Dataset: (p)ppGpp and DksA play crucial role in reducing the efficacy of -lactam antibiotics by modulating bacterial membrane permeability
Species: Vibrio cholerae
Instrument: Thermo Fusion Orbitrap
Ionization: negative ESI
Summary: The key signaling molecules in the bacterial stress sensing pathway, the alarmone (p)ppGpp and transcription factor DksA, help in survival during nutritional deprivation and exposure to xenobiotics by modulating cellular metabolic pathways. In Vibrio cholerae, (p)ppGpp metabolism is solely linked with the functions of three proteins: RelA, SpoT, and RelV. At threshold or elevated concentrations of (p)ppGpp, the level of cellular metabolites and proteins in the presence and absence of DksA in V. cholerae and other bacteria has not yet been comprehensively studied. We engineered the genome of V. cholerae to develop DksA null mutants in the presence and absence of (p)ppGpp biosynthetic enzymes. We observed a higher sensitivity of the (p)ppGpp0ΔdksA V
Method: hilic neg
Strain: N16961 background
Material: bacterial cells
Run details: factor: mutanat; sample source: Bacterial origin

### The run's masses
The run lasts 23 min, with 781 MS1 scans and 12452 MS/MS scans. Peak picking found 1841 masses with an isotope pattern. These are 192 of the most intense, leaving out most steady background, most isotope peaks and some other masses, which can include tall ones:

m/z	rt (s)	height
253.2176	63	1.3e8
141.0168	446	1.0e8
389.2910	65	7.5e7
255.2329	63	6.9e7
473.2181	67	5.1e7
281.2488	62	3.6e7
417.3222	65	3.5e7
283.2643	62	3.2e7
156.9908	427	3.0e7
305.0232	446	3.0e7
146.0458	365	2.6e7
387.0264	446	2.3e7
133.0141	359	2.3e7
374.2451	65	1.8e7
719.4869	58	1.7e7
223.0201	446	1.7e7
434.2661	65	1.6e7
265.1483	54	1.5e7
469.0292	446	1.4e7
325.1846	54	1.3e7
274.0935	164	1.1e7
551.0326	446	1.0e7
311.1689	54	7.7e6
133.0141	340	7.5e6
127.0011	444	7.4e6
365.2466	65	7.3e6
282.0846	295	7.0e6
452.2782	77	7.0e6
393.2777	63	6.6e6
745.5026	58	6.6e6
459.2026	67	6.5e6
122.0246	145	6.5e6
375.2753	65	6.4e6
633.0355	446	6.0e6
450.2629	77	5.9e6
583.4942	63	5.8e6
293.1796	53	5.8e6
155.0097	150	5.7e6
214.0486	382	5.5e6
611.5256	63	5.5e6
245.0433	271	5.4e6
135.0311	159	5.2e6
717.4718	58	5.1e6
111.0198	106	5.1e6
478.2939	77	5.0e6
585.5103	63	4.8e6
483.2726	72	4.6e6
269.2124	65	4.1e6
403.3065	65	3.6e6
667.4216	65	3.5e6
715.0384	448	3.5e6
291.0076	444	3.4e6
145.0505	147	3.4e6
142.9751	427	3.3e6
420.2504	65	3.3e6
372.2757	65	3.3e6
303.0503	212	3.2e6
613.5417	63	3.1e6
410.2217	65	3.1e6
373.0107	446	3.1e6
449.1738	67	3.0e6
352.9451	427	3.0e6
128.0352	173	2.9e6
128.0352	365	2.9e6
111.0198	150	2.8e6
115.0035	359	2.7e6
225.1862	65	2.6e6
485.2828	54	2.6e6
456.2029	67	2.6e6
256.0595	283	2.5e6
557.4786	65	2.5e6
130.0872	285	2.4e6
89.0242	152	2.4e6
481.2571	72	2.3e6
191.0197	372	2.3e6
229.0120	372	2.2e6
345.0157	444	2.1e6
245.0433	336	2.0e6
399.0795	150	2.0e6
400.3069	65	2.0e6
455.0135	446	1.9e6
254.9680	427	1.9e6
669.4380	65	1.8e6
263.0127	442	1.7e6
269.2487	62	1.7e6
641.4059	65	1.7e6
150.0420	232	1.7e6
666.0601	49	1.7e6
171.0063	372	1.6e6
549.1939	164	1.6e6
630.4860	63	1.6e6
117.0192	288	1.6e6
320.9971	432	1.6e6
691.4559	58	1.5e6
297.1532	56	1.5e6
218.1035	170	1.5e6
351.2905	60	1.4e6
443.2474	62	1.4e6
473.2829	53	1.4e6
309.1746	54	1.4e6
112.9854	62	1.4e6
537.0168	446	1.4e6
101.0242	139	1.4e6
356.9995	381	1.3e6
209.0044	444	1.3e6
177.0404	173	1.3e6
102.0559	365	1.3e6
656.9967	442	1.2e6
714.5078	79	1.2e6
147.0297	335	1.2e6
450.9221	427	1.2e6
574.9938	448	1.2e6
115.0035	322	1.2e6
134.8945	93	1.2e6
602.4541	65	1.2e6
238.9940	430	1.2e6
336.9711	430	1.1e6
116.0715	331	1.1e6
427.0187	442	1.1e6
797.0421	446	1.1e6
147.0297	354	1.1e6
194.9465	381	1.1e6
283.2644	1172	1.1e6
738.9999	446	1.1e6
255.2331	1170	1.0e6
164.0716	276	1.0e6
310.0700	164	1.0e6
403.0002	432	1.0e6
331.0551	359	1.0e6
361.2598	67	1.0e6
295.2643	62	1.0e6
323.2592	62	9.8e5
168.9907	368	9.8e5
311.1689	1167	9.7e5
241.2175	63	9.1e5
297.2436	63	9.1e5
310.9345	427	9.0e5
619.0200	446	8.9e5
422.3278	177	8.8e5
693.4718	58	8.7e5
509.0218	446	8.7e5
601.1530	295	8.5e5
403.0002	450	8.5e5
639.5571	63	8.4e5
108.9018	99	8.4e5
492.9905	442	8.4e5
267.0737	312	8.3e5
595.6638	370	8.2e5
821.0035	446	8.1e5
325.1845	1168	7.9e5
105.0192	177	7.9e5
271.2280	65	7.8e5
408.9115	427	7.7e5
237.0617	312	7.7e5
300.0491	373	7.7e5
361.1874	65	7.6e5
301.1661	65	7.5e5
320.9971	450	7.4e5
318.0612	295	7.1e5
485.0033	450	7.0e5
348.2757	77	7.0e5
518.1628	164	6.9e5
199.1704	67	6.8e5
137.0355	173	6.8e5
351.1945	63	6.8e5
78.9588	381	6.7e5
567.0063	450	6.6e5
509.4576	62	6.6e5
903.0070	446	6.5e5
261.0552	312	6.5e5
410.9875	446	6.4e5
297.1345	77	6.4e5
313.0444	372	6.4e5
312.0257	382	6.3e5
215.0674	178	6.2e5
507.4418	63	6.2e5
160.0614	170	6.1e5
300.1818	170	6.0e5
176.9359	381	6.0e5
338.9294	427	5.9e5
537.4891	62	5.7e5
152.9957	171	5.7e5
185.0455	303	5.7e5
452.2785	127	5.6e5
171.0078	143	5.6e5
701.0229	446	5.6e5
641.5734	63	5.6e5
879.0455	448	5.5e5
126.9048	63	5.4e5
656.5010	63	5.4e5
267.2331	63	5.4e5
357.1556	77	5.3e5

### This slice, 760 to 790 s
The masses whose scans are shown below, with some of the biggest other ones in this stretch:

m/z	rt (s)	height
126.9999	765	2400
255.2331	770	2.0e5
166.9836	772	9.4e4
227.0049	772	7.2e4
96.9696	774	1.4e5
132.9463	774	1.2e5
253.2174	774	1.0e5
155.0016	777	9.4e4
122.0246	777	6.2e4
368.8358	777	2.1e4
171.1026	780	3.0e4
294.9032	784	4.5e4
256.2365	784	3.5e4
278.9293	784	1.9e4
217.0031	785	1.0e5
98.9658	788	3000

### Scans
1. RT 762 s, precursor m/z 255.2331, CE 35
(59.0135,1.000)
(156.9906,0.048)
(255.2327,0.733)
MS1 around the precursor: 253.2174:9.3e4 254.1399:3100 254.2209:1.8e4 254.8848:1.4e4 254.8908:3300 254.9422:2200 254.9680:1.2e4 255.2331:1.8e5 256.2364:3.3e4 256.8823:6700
Ion C16H31O2-, likely [M-H]- of C16H32O2; structure open. Class: Fatty Acyls.
Fragment ions: m/z 255.2327 precursor | m/z 59.0135 C2H3O2- (loss of C14H28)

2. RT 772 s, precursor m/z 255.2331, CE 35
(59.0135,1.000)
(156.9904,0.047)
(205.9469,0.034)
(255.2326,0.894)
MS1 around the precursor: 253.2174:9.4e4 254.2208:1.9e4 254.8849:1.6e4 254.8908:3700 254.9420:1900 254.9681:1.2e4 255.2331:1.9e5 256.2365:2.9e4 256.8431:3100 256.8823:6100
The ion is C16H31O2-.
Fragment ions: m/z 255.2326 precursor | m/z 59.0135 C2H3O2- (loss of C14H28)
Ranked candidates for C16H32O2 [M-H]-: tetradecan-2-yl acetate, CCCCCCCCCCCCC(C)OC(C)=O 0.09 | tetradecan-6-yl acetate, CCCCCCCCC(CCCCC)OC(C)=O 0.07 | Tetradecyl acetate, CCCCCCCCCCCCCCOC(C)=O 0.06 | tetradecan-7-yl acetate, CCCCCCCC(CCCCCC)OC(C)=O 0.06 | none of these 0.72

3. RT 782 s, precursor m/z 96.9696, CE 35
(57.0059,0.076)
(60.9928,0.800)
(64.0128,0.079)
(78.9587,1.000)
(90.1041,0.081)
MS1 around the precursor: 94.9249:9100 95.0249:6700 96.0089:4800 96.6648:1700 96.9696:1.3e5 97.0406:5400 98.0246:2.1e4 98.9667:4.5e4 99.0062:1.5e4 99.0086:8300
Ion CH2ClO3-, likely [M-H]- of CH3ClO3; structure open.
Fragment ions: m/z 78.9587 CClO2- (loss of H2O) | m/z 60.9928 CHO3- (loss of HCl)
Ranked candidates: chloromethanetriol, OC(O)(O)Cl as [M-H]- 0.45 | Carbonic acid, O=C(O)O as [M+Cl]- 0.12 | none of these 0.43

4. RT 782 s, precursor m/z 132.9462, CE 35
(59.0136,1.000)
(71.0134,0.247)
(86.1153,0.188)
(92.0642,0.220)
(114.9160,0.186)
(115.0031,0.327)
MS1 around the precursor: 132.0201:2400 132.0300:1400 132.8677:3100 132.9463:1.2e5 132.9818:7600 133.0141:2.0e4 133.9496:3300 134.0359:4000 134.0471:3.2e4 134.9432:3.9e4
Best ion formula, uncertain: CH3Cl2O3-. Another ion of the same compound would help confirm this. Some main peaks are unassigned, so the spectrum may be mixed.

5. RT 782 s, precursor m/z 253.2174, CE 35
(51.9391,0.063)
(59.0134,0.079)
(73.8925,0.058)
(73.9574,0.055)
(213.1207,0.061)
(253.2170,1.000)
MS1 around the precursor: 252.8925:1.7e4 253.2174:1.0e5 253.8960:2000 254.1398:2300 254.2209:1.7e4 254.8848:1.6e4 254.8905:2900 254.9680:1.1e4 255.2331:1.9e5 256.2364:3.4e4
Best ion formula, uncertain: C16H29O2-.

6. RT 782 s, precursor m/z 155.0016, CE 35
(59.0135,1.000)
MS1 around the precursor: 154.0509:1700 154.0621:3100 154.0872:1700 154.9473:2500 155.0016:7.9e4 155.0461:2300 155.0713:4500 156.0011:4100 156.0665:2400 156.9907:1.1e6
Best ion formula, uncertain: C3H7O5S-. This spectrum alone may not be enough to confirm it.
Fragment ions: m/z 59.0135 C2H3O2- (loss of CH4O3S)
Ranked candidates for C3H8O5S [M-H]-: LLQ, O=S(=O)(O)CC(O)CO 0.45 | 2,2-dihydroxypropane-1-sulfonic acid, CC(O)(O)CS(=O)(=O)O 0.03 | none of these 0.52

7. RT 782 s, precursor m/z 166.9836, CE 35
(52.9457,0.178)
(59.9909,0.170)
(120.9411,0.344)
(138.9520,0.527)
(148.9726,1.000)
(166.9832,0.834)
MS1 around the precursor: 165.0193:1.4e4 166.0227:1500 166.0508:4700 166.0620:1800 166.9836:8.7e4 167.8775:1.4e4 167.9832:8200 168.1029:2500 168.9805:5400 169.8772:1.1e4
Reads as inorganic or metal-containing ion.

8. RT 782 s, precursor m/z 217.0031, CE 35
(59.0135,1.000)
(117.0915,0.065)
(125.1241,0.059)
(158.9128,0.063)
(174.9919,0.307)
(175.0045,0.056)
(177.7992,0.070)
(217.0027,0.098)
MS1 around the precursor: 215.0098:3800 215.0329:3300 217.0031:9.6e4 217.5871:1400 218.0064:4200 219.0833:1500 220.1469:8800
Candidate ion formulas, none certain: C4H11O6P2- 0.63; C5H5N4O4S- 0.14. If right, neutral C4H12O6P2, [M-H]-. Under C4H11O6P2-: fragment formulas: 174.9919 C2H9O5P2-, 59.0135 C2H3O2-. Losses from the precursor: C2H2O to 174.9919.

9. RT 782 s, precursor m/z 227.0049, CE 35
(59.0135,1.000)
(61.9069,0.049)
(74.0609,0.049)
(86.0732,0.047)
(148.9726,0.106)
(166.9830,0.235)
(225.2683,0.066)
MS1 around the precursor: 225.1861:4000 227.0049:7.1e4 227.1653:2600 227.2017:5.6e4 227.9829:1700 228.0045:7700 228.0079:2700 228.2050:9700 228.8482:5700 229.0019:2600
Candidate ion formulas, none certain: C6H11O5S2- 0.58. If right, neutral C6H12O5S2, [M-H]-. Under C6H11O5S2-: assigned ions: 166.9830 C4H7O3S2-, 148.9726 C4H5O2S2-, 59.0135 C2H3O2-. Losses from the precursor: C2H4O2 to 166.9830.

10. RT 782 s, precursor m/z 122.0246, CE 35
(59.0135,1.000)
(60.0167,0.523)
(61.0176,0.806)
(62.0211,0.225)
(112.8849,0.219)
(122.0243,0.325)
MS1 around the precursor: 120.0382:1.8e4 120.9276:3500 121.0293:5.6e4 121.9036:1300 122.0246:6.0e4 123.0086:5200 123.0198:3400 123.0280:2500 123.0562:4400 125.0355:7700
Best ion formula, uncertain: C6H4NO2-. A better scan would help confirm this.

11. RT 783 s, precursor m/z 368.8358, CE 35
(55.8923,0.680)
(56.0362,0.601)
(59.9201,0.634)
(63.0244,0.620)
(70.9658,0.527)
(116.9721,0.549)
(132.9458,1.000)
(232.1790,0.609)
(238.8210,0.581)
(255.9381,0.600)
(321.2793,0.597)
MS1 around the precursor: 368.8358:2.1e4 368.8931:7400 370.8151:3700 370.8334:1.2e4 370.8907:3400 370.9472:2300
Reads as inorganic or metal-containing ion.

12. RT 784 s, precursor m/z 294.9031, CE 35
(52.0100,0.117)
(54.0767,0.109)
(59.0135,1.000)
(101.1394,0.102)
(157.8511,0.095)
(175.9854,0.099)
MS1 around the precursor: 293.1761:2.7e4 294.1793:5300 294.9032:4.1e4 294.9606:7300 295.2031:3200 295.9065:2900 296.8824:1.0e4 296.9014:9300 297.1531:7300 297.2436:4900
Probably not a sample metabolite as such: salt cluster ion, C4H6O8ClK2-. A better scan would help confirm this.

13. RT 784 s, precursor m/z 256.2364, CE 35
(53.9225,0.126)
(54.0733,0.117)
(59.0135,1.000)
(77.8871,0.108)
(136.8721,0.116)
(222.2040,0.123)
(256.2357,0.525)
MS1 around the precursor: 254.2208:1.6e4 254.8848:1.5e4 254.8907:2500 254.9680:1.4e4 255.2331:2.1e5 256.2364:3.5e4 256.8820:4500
The ion is C16H31O2-. The selected precursor is its M+1 isotope peak.

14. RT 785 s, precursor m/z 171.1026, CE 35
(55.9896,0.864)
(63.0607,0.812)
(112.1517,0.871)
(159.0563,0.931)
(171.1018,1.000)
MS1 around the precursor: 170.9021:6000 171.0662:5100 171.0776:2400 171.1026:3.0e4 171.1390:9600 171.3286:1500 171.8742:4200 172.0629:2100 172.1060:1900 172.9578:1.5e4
Best ion formula, uncertain: C9H15O3-. Some main peaks are unassigned, so the spectrum may be mixed.

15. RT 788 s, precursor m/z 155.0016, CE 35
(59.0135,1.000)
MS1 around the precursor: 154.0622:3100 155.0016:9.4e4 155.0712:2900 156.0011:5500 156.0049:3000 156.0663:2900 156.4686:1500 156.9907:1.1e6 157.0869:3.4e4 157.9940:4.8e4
Best ion formula, uncertain: C3H7O5S-. This spectrum alone may not be enough to confirm it.
Fragment ions: m/z 59.0135 C2H3O2- (loss of CH4O3S)
Ranked candidates for C3H8O5S [M-H]-: LLQ, O=S(=O)(O)CC(O)CO 0.45 | 2,2-dihydroxypropane-1-sulfonic acid, CC(O)(O)CS(=O)(=O)O 0.03 | none of these 0.52

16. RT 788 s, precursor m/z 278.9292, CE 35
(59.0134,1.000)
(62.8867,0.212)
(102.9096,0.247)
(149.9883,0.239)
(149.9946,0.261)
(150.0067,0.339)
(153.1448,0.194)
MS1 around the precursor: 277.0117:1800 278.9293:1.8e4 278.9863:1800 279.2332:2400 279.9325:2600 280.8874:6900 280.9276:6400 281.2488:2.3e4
Probably not a sample metabolite as such: salt cluster ion, C4H6O8ClNaK-. A better scan would help confirm this.

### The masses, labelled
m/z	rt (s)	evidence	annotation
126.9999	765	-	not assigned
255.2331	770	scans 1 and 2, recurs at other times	probably C16H32O2 [M-H]- (perhaps background, or a peak's tail)
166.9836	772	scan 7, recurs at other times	probably an inorganic or metal-containing ion (perhaps background, or a peak's tail)
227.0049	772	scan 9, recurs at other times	not assigned (perhaps background, or a peak's tail)
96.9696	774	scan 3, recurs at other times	probably CH3ClO3 [M-H]- (perhaps background, or a peak's tail)
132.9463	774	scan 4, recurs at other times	tentatively CH3Cl2O3- (the spectrum may be mixed) (perhaps background, or a peak's tail)
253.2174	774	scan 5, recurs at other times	tentatively C16H29O2- (perhaps background, or a peak's tail)
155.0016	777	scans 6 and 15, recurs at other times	tentatively C3H7O5S- (perhaps background, or a peak's tail)
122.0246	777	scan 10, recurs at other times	tentatively C6H4NO2- (perhaps background, or a peak's tail)
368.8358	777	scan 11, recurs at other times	probably an inorganic or metal-containing ion (perhaps background, or a peak's tail)
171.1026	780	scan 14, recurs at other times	tentatively C9H15O3- (the spectrum may be mixed) (perhaps background, or a peak's tail)
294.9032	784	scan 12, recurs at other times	probably a salt cluster ion (perhaps background, or a peak's tail)
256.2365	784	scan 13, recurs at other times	perhaps an isotope peak of C16H31O2- (perhaps background, or a peak's tail)
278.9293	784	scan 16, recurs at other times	probably a salt cluster ion (perhaps background, or a peak's tail)
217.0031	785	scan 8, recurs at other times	not assigned (perhaps background, or a peak's tail)
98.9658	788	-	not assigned